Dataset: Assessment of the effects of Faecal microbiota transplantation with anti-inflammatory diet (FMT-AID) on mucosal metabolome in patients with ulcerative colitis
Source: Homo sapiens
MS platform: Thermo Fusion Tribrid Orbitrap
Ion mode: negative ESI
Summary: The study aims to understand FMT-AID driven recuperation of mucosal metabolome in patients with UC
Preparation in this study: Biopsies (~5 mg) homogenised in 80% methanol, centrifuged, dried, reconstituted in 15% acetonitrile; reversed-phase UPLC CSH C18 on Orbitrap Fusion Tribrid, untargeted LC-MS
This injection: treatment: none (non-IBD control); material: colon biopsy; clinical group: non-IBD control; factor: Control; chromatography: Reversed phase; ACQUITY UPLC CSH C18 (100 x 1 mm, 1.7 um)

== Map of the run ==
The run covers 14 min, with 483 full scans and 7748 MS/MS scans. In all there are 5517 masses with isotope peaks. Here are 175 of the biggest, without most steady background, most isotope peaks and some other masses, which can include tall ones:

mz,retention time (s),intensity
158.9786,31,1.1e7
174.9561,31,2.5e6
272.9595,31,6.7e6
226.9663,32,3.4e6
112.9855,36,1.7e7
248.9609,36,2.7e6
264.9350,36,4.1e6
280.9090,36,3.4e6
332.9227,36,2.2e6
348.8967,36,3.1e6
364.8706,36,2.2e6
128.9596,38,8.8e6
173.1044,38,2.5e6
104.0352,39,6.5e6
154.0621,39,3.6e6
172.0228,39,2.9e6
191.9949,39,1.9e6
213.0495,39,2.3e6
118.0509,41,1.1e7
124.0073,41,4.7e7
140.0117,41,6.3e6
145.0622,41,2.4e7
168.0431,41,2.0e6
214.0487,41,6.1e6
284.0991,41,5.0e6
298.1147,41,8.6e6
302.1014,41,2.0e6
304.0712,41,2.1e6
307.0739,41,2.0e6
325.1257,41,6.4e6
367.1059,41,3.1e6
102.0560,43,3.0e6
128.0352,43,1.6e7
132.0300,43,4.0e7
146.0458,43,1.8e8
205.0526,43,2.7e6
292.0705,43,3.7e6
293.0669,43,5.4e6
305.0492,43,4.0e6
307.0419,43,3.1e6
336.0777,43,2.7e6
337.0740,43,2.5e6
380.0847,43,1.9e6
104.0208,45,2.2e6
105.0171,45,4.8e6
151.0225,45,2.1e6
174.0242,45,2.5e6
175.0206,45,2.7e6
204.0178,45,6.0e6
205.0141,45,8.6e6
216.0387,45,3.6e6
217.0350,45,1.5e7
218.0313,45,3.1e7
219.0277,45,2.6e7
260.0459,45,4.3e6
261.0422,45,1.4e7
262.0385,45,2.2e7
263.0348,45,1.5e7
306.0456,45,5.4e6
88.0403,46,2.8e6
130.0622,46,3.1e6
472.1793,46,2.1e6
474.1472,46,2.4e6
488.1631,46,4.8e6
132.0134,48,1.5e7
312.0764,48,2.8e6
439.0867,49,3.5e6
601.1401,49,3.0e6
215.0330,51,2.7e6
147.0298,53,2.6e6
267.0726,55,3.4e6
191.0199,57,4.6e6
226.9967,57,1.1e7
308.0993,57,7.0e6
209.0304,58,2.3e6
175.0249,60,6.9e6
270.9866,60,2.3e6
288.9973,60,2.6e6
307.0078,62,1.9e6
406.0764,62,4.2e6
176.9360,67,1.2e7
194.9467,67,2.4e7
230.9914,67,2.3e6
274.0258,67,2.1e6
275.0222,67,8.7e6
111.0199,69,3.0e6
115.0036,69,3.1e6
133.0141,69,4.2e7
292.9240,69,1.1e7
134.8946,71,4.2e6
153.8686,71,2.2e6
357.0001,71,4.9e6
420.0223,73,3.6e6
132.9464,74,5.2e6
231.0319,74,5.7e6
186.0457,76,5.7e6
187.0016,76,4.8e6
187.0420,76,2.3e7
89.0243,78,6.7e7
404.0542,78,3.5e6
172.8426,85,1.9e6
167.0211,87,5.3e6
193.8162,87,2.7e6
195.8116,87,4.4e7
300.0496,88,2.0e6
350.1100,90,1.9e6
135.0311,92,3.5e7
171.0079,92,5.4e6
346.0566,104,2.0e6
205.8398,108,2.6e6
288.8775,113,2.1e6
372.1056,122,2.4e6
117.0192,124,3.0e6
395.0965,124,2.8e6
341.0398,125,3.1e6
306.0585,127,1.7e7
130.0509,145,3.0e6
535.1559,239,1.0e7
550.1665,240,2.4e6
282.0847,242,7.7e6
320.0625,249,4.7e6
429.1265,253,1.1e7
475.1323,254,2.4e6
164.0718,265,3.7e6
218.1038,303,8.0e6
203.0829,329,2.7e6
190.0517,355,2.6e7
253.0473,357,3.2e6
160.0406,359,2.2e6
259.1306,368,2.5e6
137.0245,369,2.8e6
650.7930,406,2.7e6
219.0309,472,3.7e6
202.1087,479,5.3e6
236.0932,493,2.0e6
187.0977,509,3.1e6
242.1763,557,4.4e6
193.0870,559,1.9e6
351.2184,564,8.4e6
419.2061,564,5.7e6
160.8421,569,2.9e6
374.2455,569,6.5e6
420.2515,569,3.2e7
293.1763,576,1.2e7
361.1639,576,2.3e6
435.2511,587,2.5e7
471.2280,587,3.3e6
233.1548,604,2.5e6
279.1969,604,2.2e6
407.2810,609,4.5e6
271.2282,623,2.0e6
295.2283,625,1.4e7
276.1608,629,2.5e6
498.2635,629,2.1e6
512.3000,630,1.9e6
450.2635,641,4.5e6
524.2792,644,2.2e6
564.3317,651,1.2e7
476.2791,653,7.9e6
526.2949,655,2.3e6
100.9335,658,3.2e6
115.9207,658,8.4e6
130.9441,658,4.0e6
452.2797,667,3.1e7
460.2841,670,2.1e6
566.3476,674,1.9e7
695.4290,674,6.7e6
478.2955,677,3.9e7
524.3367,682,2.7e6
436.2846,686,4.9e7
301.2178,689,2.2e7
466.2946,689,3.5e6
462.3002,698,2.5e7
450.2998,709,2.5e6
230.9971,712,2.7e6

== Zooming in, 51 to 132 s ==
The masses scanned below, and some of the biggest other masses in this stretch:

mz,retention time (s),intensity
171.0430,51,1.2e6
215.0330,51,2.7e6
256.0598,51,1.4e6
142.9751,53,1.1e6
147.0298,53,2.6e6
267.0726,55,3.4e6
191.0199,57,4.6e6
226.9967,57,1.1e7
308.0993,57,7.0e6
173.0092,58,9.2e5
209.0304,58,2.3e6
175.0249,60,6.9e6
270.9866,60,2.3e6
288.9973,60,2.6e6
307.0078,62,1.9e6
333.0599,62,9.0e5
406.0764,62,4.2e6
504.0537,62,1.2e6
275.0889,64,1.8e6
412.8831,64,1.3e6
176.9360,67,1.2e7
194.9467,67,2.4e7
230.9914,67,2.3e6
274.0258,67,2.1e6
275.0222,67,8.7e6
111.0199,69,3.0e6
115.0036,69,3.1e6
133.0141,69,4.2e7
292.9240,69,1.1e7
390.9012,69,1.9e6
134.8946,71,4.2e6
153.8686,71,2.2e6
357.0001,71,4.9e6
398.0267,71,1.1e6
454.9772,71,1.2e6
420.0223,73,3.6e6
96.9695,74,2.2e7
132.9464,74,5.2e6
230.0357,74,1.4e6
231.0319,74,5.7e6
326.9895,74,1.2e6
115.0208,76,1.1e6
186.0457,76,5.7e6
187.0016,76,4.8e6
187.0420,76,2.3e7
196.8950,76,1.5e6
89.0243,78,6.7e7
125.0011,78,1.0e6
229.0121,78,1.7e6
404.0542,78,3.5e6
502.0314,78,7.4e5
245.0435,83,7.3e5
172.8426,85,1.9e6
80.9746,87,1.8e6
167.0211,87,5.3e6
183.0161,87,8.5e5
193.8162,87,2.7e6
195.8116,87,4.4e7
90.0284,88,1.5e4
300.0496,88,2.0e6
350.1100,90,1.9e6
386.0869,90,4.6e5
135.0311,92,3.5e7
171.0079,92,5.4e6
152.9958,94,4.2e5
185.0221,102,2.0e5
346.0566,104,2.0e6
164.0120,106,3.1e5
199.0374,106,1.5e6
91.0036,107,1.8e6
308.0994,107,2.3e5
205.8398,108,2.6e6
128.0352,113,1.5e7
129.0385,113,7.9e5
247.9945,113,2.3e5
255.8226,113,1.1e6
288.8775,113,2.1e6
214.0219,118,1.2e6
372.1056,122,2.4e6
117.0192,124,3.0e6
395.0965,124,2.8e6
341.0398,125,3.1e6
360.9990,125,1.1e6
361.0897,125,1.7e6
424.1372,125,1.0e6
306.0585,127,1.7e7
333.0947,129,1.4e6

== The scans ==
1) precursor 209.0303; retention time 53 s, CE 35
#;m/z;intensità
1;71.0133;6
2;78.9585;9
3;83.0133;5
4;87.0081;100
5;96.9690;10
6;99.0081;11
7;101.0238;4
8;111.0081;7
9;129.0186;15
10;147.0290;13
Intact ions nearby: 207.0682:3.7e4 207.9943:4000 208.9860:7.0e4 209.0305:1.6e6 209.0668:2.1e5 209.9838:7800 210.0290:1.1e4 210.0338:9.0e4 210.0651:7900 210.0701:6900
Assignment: The ion is C6H9O8-. Confidence 1.00.
Fragment ions:
- 147.0290 C5H7O5- (loss of CH2O3)
- 129.0186 C5H5O4- (loss of CH4O4)
- 111.0081 C5H3O3-
- 101.0238 C4H5O3-
- 99.0081 C4H3O3-
- 87.0081 C3H3O3-
- 83.0133 C4H3O2-
- 71.0133 C3H3O2-

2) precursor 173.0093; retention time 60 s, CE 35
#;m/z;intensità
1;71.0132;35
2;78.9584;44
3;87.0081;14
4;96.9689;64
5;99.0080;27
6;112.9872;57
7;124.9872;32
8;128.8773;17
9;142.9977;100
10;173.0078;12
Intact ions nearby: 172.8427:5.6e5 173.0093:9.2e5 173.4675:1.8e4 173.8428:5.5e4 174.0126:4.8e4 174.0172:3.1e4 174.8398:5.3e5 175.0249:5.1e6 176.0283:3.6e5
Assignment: The ion is C6H5O6-. Confidence 1.00.
Fragment ions:
- 173.0078 C6H5O6- precursor
- 142.9977 C5H3O5- (loss of CH2O)
- 112.9872 C4HO4- (loss of C2H4O2)
- 99.0080 C4H3O3- (loss of C2H2O3)
- 87.0081 C3H3O3- (loss of C3H2O3)
- 71.0132 C3H3O2-

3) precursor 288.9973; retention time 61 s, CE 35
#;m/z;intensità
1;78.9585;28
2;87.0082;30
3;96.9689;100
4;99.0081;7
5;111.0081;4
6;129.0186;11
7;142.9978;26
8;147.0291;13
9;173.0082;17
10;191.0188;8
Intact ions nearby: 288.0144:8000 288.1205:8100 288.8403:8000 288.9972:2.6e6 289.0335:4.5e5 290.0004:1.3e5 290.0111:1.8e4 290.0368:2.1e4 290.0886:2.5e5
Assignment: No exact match. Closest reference: 6-phosphogluconic acid, O=C(O)C(O)C(O)C(O)C(O)COP(=O)(O)O ([M-H]- 275.0174), shifted by +13.9793 (+O -H2). That gives C6H11O11P ([M-H]-). Treat the relationship as a lead only.
Fragment ions:
- 191.0188 C6H7O7- (loss of H3PO4)
- 142.9978 C5H3O5-
- 129.0186 C5H5O4-
- 99.0081 C4H3O3-
- 96.9689 H2O4P-
- 87.0082 C3H3O3-
- 78.9585 O3P-

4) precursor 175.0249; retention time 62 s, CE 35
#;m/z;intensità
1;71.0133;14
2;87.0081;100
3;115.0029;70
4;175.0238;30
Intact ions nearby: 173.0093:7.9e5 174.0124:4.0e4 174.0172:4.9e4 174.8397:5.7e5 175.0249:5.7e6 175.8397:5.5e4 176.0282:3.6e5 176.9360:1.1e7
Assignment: The ion is C6H7O6-. Confidence 1.00. Class: Dihydrofurans.
Fragment ions:
- 175.0238 C6H7O6- precursor
- 115.0029 C4H3O4- (loss of C2H4O2)
- 87.0081 C3H3O3- (loss of C3H4O3)
- 71.0133 C3H3O2-

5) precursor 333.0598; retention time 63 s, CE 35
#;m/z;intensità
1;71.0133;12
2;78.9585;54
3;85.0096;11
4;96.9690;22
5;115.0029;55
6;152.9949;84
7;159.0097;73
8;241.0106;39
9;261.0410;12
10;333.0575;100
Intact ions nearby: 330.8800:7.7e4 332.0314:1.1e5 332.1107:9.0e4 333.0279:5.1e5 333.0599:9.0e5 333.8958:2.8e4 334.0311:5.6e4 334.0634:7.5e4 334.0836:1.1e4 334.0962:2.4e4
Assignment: Ion C9H18O11P-, likely [M-H]- of C9H19O11P; structure open. Confidence 0.99.
Possible structures for C9H19O11P [M-H]- (probability):
- 0.33 Glycerylphosphoinositol, O=P(O)(OCC(O)CO)OC1C(O)C(O)C(O)C(O)C1O
- 0.05 O=P(O)(OC(CO)CO)OC1C(O)C(O)C(O)C(O)C1O (in silico)
- 0.62 not listed
Fragment ions:
- 333.0575 C9H18O11P- precursor
- 241.0106 C6H10O8P- (loss of C3H8O3)
- 152.9949 C3H6O5P-
- 115.0029 C4H3O4-
- 96.9690 H2O4P-
- 78.9585 O3P-
- 71.0133 C3H3O2-

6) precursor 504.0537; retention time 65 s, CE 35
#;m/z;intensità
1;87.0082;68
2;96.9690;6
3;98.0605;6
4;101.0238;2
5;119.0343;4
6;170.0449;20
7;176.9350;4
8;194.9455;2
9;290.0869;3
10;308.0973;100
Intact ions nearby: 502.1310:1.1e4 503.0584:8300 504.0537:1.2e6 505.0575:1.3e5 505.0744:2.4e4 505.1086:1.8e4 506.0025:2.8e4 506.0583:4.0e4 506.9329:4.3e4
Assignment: No confident formula. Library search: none.

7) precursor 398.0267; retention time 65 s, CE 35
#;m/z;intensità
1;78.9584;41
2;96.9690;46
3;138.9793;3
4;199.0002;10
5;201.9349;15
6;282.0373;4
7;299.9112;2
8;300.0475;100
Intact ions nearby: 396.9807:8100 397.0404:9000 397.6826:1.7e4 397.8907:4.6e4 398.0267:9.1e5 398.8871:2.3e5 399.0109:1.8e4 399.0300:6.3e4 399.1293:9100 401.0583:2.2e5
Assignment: The ion is C8H18NO13P2-. Confidence 0.96.
Fragment ions:
- 300.0475 C8H15NO9P- (loss of H3PO4)
- 199.0002 C4H8O7P-
- 96.9690 H2O4P-
- 78.9584 O3P-

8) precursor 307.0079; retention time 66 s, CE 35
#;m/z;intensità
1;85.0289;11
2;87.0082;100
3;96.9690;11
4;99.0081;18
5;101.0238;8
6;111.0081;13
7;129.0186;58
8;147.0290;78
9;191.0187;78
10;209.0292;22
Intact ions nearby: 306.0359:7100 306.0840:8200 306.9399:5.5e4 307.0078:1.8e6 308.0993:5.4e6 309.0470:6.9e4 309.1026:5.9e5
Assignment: The ion is C6H12O12P-. Another ion of the same compound would help confirm this. Confidence 0.90.
Fragment ions:
- 209.0292 C6H9O8- (loss of H3PO4)
- 147.0290 C5H7O5-
- 129.0186 C5H5O4-
- 111.0081 C5H3O3-
- 101.0238 C4H5O3-
- 99.0081 C4H3O3-
- 96.9690 H2O4P-
- 87.0082 C3H3O3-
- 85.0289 C4H5O2-

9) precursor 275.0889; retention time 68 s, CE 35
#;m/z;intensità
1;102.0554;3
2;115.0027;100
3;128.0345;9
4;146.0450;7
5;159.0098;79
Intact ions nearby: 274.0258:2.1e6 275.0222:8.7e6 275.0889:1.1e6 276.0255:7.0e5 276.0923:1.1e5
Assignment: Ion C10H15N2O7-, likely [M-H]- of C10H16N2O7; structure open. Confidence 0.94. Class: Carboxylic acids and derivatives.
Possible structures for C10H16N2O7 [M-H]- (probability):
- 0.26 .gamma.-Glutamyl-L-glutamic Acid, NC(CCC(=O)NC(CCC(=O)O)C(=O)O)C(=O)O
- 0.10 Glu-glu, NC(CCC(=O)O)C(=O)NC(CCC(=O)O)C(=O)O
- 0.64 not listed
Fragment ions:
- 146.0450 C5H8NO4-
- 128.0345 C5H6NO3-
- 115.0027 C4H3O4-

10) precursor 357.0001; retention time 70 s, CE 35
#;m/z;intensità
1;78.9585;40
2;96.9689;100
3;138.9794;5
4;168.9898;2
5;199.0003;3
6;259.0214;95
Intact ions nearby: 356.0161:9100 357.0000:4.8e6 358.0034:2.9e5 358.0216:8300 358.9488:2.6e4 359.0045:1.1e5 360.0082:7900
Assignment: The ion is C6H15O13P2-. Confidence 0.99.
Fragment ions:
- 259.0214 C6H12O9P- (loss of H3PO4)
- 138.9794 C2H4O5P-
- 96.9689 H2O4P-
- 78.9585 O3P-

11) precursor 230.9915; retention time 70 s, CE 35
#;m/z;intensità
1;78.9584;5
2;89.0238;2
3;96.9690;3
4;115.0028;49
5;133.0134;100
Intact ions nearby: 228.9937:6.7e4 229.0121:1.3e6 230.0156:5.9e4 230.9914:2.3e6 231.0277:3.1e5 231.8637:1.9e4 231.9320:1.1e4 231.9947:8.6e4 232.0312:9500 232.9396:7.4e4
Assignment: Ion C4H8O9P-, likely [M-H]- of C4H9O9P; structure open. Confidence 0.85.
Fragment ions:
- 133.0134 C4H5O5- (loss of H3PO4)
- 115.0028 C4H3O4-
- 78.9584 O3P-

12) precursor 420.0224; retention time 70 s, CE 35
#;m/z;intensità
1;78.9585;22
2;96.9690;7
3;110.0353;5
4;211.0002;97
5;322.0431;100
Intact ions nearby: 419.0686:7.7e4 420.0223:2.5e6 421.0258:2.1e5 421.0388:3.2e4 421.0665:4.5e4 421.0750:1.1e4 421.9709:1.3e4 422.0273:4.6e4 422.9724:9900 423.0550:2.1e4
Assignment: Best formula C9H17N3O12P2 as [M-H]-; not identified further.
Fragment ions:
- 322.0431 C9H13N3O8P- (loss of H3PO4)
- 211.0002 C5H8O7P-
- 110.0353 C4H4N3O-
- 96.9690 H2O4P-
- 78.9585 O3P-

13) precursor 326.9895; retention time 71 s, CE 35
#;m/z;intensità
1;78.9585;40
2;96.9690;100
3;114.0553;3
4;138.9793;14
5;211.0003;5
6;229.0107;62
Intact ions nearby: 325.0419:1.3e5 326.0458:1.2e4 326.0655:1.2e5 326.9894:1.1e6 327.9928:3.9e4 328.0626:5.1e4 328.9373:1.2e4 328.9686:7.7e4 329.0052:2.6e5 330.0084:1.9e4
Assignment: The ion is C5H13O12P2-. Confidence 0.99.
Fragment ions:
- 229.0107 C5H10O8P- (loss of H3PO4)
- 138.9793 C2H4O5P-
- 96.9690 H2O4P-
- 78.9585 O3P-

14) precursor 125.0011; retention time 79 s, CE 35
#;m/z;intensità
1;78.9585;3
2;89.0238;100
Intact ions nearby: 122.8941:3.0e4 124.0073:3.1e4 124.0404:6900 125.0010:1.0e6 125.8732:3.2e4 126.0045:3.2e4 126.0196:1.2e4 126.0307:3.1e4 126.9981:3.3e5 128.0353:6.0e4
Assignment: Ion formula probably C3H6ClO3-. Confidence 0.53.
Fragment ions:
- 89.0238 C3H5O3- (loss of HCl)

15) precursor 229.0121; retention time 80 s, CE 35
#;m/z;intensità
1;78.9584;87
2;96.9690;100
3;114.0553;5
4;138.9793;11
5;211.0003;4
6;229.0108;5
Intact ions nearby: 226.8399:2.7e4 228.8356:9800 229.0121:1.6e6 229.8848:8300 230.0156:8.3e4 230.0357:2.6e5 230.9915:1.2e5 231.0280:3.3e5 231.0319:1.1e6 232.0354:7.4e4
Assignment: The ion is C5H10O8P-. Confidence 1.00.
Fragment ions:
- 229.0108 C5H10O8P- precursor
- 211.0003 C5H8O7P- (loss of H2O)
- 138.9793 C2H4O5P- (loss of C3H6O3)
- 96.9690 H2O4P-
- 78.9584 O3P-

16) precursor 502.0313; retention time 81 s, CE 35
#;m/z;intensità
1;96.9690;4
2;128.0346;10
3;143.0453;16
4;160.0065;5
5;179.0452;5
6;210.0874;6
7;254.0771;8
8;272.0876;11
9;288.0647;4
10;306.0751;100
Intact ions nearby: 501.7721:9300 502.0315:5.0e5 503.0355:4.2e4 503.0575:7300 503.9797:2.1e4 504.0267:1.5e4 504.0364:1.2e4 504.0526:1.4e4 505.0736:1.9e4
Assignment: No confident formula. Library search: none.

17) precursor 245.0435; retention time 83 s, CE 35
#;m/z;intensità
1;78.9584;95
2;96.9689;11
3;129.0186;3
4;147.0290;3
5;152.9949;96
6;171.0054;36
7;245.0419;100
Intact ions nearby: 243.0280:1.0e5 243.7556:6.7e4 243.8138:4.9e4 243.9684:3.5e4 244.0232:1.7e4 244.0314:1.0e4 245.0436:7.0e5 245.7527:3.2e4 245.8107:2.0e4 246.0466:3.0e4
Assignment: The ion is C6H14O8P-. Confidence 1.00.
Fragment ions:
- 245.0419 C6H14O8P- precursor
- 171.0054 C3H8O6P- (loss of C3H6O2)
- 152.9949 C3H6O5P- (loss of C3H8O3)
- 96.9689 H2O4P-
- 78.9584 O3P-

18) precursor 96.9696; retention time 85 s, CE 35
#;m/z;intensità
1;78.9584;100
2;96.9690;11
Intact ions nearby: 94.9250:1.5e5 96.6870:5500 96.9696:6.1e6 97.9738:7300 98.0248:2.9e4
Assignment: The ion is H2O4P-. Possibly formed in the source. Confidence 0.97.
Fragment ions:
- 96.9690 H2O4P- precursor
- 78.9584 O3P- (loss of H2O)

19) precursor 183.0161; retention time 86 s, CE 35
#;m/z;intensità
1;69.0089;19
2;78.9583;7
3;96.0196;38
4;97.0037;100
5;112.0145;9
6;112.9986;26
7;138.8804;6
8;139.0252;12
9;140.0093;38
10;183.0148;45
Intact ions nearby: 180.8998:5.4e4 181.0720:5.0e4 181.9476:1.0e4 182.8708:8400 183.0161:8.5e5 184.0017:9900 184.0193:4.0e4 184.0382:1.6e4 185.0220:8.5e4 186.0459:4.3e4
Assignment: Ion C5H3N4O4-, likely [M-H]- of C5H4N4O4; structure open. Confidence 0.99.
Fragment ions:
- 183.0148 C5H3N4O4- precursor
- 140.0093 C4H2N3O3- (loss of HNCO)
- 139.0252 C4H3N4O2- (loss of CO2)
- 112.9986 C3HN2O3- (loss of C2H2N2O)
- 112.0145 C3H2N3O2- (loss of C2HNO2)
- 97.0037 C3HN2O2- (loss of C2H2N2O2)
- 96.0196 C3H2N3O- (loss of C2HNO3)
- 69.0089 C2HN2O-

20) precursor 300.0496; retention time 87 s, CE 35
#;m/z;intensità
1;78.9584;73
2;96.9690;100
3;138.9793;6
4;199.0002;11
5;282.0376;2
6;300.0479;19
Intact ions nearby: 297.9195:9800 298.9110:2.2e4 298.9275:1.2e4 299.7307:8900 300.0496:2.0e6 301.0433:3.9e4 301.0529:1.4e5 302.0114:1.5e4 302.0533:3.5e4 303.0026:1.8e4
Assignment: The ion is C8H15NO9P-. Confidence 1.00. Class: Organooxygen compounds.
Fragment ions:
- 300.0479 C8H15NO9P- precursor
- 199.0002 C4H8O7P-
- 138.9793 C2H4O5P-
- 96.9690 H2O4P-
- 78.9584 O3P-

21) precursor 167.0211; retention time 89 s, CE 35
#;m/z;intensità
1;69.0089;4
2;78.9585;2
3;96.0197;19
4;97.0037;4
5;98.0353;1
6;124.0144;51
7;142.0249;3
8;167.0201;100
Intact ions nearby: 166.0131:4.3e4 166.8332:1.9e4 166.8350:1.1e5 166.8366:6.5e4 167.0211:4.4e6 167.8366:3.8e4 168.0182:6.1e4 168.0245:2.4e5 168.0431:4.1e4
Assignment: Neutral formula C5H4N4O3 ([M-H]-); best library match Uric acid, SMILES Oc1nc(O)c2nc(O)[nH]c2n1. Stereochemistry is not determined. Belongs to Organoheterocyclic compounds / Imidazopyrimidines.
Fragment ions:
- 167.0201 C5H3N4O3- precursor
- 124.0144 C4H2N3O2- (loss of HNCO)
- 97.0037 C3HN2O2- (loss of C2H2N2O)
- 96.0197 C3H2N3O- (loss of C2HNO2)
- 69.0089 C2HN2O- (loss of C3H2N2O2)

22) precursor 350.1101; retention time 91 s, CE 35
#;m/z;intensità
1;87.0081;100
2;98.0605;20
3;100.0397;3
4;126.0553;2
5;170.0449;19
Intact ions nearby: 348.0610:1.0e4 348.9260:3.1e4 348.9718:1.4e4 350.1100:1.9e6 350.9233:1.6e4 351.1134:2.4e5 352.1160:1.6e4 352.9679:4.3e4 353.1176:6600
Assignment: The ion is C13H20NO10-. Confidence 1.00. Class: Organooxygen compounds.
Fragment ions:
- 170.0449 C7H8NO4-
- 98.0605 C5H8NO-
- 87.0081 C3H3O3-

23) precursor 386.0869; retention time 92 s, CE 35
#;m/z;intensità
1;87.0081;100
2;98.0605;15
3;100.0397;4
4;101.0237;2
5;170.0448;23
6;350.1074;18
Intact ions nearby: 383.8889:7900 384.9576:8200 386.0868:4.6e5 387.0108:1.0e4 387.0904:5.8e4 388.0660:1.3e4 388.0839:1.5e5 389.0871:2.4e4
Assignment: Ion C13H21ClNO10-, likely [M+Cl]- of C13H21NO10; structure open. Confidence 0.93. Class: Organooxygen compounds.
Possible structures for C13H21NO10 [M+Cl]- (probability):
- 0.19 N-Acetyl-9-O-acetylneuraminic acid, CC(=O)NC1C(O)CC(O)(C(=O)O)OC1C(O)C(O)COC(C)=O
- 0.06 CC(=O)NC(C(O)CC(=O)C(=O)O)C(O)C(O)C(O)COC(C)=O
- 0.05 7-O-Acetyl-N-acetylneuraminic acid, CC(=O)NC1C(O)CC(O)(C(=O)O)OC1C(OC(C)=O)C(O)CO
- 0.05 CC(=O)NC1C(O)CC(O)(C(=O)O)OC1C(O)C(O)C(O)C(C)=O
- 0.03 CC(=O)N(C(C)=O)C1C(O)CC(O)(C(=O)O)OC1C(O)C(O)CO
- 0.62 not listed
Fragment ions:
- 350.1074 C13H20NO10- (loss of HCl)
- 170.0448 C7H8NO4-
- 98.0605 C5H8NO-
- 87.0081 C3H3O3-

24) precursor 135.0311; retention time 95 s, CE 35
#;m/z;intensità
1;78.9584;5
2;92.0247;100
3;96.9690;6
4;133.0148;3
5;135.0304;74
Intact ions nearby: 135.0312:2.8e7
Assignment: The ion is C5H3N4O-. Confidence 0.92.
Fragment ions:
- 135.0304 C5H3N4O- precursor
- 92.0247 C4H2N3- (loss of HNCO)

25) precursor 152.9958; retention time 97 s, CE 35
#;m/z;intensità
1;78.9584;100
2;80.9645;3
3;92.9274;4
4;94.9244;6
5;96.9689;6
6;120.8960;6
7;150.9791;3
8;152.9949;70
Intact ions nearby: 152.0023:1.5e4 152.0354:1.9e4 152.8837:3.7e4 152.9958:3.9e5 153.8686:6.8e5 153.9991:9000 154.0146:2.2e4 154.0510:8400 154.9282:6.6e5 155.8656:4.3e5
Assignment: Likely inorganic or metal-containing ion. Confidence 0.80.

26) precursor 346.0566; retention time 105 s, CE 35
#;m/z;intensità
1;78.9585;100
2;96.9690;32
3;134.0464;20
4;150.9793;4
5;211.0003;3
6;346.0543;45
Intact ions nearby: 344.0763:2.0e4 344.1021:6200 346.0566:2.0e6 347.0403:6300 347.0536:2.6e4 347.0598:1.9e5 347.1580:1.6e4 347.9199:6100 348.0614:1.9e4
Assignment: [M-H]-, C10H14N5O7P, Nc1ncnc2c1ncn2C1OC(COP(=O)(O)O)C(O)C1O, adenosine 5'-monophosphate [level 2] The isomer 3'-AMP (Nc1ncnc2c1ncn2C1OC(CO)C(OP(=O)(O)O)C1O) fits about as well. Belongs to Nucleosides, nucleotides, and analogues / Purine nucleotides.
Fragment ions:
- 346.0543 C10H13N5O7P- precursor
- 211.0003 C5H8O7P-
- 150.9793 C3H4O5P-
- 134.0464 C5H4N5-
- 96.9690 H2O4P-
- 78.9585 O3P-

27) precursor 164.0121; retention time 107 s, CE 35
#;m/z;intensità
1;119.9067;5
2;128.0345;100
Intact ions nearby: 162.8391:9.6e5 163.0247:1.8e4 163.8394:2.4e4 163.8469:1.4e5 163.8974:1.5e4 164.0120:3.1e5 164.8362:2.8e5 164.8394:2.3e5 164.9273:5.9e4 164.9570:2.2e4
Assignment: The ion is C5H7ClNO3-. Confidence 0.99.
Possible structures (probability):
- 0.28 Pyroglutamic acid, O=C1CCC(C(=O)O)N1 as [M+Cl]-
- 0.14 2-amino-5-chloro-5-oxopentanoic acid, NC(CCC(=O)Cl)C(=O)O as [M-H]-
- 0.06 4-(carbonochloridoylamino)butanoic acid, O=C(O)CCCNC(=O)Cl as [M-H]-
- 0.03 4-Oxoproline, O=C1CNC(C(=O)O)C1 as [M+Cl]-
- 0.49 not listed
Fragment ions:
- 128.0345 C5H6NO3- (loss of HCl)

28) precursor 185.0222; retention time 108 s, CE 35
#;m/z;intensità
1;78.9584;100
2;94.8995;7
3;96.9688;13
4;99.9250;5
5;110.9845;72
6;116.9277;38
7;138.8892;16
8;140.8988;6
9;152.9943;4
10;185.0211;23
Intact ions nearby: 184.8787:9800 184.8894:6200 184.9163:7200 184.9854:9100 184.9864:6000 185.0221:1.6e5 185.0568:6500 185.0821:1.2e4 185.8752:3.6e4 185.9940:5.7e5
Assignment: The ion is C4H10O6P-. Confidence 1.00. Class: Organic phosphoric acids and derivatives.
Fragment ions:
- 185.0211 C4H10O6P- precursor
- 152.9943 C3H6O5P- (loss of CH4O)
- 110.9845 CH4O4P- (loss of C3H6O2)
- 96.9688 H2O4P- (loss of C4H8O2)
- 78.9584 O3P-

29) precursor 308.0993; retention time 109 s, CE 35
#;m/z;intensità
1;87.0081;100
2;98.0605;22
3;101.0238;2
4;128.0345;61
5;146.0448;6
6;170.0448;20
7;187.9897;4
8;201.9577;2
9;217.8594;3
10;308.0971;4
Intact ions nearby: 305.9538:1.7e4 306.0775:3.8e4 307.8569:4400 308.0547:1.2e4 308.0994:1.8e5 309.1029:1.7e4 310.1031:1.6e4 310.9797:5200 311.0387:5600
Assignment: Ion C11H18NO9-, likely [M-H]- of C11H19NO9; structure open. Confidence 0.98. Class: Organooxygen compounds.
Fragment ions:
- 308.0971 C11H18NO9- precursor
- 170.0448 C7H8NO4-
- 146.0448 C5H8NO4-
- 128.0345 C5H6NO3-
- 98.0605 C5H8NO-
- 87.0081 C3H3O3-

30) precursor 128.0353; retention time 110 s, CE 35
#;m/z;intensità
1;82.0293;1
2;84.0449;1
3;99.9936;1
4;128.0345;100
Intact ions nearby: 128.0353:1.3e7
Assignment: The ion is C5H6NO3-. Confidence 0.95.
Fragment ions:
- 128.0345 C5H6NO3- precursor
- 84.0449 C4H6NO- (loss of CO2)
- 82.0293 C4H4NO- (loss of CH2O2)

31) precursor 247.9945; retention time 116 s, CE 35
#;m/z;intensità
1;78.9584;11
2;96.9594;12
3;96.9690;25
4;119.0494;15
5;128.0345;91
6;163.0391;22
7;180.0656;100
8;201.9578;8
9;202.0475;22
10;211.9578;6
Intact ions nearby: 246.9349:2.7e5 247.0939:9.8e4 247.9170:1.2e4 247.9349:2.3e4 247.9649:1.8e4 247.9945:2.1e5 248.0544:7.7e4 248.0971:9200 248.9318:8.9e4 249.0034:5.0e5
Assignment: The ion is C5H8NNaO7P-. Another ion of the same compound would help confirm this. Some main peaks are unassigned, so the spectrum may be mixed.

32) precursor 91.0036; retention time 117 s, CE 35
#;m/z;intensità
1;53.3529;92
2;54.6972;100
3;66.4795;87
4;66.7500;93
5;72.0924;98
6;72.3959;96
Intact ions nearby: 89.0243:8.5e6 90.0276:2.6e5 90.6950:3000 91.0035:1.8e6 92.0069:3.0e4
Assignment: Ion formula probably C2H3O4-. A better scan would help confirm this. Some main peaks are unassigned, so the spectrum may be mixed.

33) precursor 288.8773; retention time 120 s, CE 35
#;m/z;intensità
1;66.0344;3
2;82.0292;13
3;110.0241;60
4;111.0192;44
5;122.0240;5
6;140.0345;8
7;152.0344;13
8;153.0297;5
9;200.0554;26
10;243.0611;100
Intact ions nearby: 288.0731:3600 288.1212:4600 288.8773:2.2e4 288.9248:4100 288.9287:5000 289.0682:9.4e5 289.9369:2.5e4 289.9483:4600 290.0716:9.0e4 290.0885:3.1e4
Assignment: Likely inorganic or metal-containing ion. A better scan would help confirm this. Confidence 0.78. The spectrum may be mixed.

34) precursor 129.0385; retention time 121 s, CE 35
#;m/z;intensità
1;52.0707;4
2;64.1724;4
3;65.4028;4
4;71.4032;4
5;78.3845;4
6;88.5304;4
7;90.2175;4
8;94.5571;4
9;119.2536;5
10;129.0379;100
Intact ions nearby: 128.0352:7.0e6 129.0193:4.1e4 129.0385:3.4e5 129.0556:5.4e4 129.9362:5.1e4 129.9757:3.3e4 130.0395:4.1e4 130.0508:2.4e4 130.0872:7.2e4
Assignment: Ion formula probably C5H6NO3-. What was isolated is the M+1 isotope of that ion.

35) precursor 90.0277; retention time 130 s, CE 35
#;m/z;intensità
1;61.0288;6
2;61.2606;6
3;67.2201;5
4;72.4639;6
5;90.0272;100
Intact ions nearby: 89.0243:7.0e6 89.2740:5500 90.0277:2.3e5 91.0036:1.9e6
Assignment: Ion formula probably C3H5O3-. What was isolated is the M+1 isotope of that ion.

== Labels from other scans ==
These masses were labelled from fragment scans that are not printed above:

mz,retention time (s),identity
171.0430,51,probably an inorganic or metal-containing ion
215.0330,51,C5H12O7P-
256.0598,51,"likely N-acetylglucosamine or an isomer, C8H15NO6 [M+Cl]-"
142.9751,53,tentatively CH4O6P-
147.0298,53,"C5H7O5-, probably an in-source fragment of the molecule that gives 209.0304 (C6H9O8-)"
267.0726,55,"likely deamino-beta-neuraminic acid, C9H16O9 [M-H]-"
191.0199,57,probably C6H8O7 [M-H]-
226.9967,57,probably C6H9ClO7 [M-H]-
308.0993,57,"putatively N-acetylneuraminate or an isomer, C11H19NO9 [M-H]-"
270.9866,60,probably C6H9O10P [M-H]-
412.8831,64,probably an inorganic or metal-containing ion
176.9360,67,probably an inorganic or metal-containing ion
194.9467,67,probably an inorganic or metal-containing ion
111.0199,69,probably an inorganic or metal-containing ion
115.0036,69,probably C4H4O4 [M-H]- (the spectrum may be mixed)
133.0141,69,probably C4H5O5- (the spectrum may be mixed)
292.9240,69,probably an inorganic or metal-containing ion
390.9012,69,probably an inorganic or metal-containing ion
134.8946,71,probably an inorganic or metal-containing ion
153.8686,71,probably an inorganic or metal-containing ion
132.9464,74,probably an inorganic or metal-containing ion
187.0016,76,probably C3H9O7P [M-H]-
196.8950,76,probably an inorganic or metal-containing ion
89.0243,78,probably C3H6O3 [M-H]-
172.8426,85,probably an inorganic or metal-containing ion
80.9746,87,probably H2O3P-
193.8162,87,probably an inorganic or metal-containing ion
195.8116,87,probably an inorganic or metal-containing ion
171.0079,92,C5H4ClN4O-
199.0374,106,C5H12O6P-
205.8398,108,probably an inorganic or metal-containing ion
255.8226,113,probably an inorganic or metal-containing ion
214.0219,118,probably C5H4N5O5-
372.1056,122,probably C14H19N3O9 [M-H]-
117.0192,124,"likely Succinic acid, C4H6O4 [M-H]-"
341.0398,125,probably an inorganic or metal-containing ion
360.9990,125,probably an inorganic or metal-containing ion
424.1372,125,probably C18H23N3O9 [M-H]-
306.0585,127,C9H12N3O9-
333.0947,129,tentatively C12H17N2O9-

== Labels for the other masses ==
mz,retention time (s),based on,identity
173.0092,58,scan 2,C6H5O6-
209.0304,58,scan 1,C6H9O8-
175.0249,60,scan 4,C6H7O6-
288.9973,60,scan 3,probably C6H11O11P [M-H]-
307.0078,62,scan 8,probably C6H12O12P-
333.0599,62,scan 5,probably C9H19O11P [M-H]-
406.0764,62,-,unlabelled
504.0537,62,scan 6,unlabelled
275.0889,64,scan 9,probably C10H16N2O7 [M-H]-
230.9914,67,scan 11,probably C4H9O9P [M-H]-
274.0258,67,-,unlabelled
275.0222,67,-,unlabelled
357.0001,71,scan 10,C6H15O13P2-
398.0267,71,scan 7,C8H18NO13P2-
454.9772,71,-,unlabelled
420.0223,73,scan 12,probably C9H17N3O12P2 [M-H]-
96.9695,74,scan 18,probably H2O4P-
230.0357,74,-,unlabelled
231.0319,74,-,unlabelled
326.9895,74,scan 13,C5H13O12P2-
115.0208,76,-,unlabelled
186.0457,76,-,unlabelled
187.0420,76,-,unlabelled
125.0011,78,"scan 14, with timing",probably [M+Cl]- of the molecule that gives 89.0243 (C3H6O3)
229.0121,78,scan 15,C5H10O8P-
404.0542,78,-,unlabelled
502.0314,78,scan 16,unlabelled
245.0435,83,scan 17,C6H14O8P-
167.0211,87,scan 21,"putatively Uric acid, C5H4N4O3 [M-H]-"
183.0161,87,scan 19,probably C5H4N4O4 [M-H]-
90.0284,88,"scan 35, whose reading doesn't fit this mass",unlabelled
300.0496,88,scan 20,C8H15NO9P-
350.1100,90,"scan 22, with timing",probably [M-H]- of the molecule that gives 386.0869 (C13H21NO10)
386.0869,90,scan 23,probably C13H21NO10 [M+Cl]-
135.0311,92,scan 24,C5H3N4O-
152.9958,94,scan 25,probably an inorganic or metal-containing ion
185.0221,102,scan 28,C4H10O6P-
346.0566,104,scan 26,"putatively adenosine 5'-monophosphate or an isomer, C10H14N5O7P [M-H]-"
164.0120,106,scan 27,C5H7ClNO3-
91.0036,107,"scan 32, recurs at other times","tentatively C2H3O4- (the spectrum may be mixed) (perhaps background, or a peak's tail)"
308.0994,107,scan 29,probably C11H19NO9 [M-H]-
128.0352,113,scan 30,C5H6NO3-
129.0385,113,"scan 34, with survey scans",probably an isotope peak of 128.0352
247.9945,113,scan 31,probably C5H8NNaO7P- (the spectrum may be mixed)
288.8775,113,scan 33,probably an inorganic or metal-containing ion
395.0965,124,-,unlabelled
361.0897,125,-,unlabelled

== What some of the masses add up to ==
- At 78 s, 2 masses probably come from one molecule, C3H6O3: 89.0243 [M-H]- and 125.0011 [M+Cl]-.
- At 90 s, 2 masses probably come from one molecule, C13H21NO10: 386.0869 [M+Cl]- and 350.1100 [M-H]-.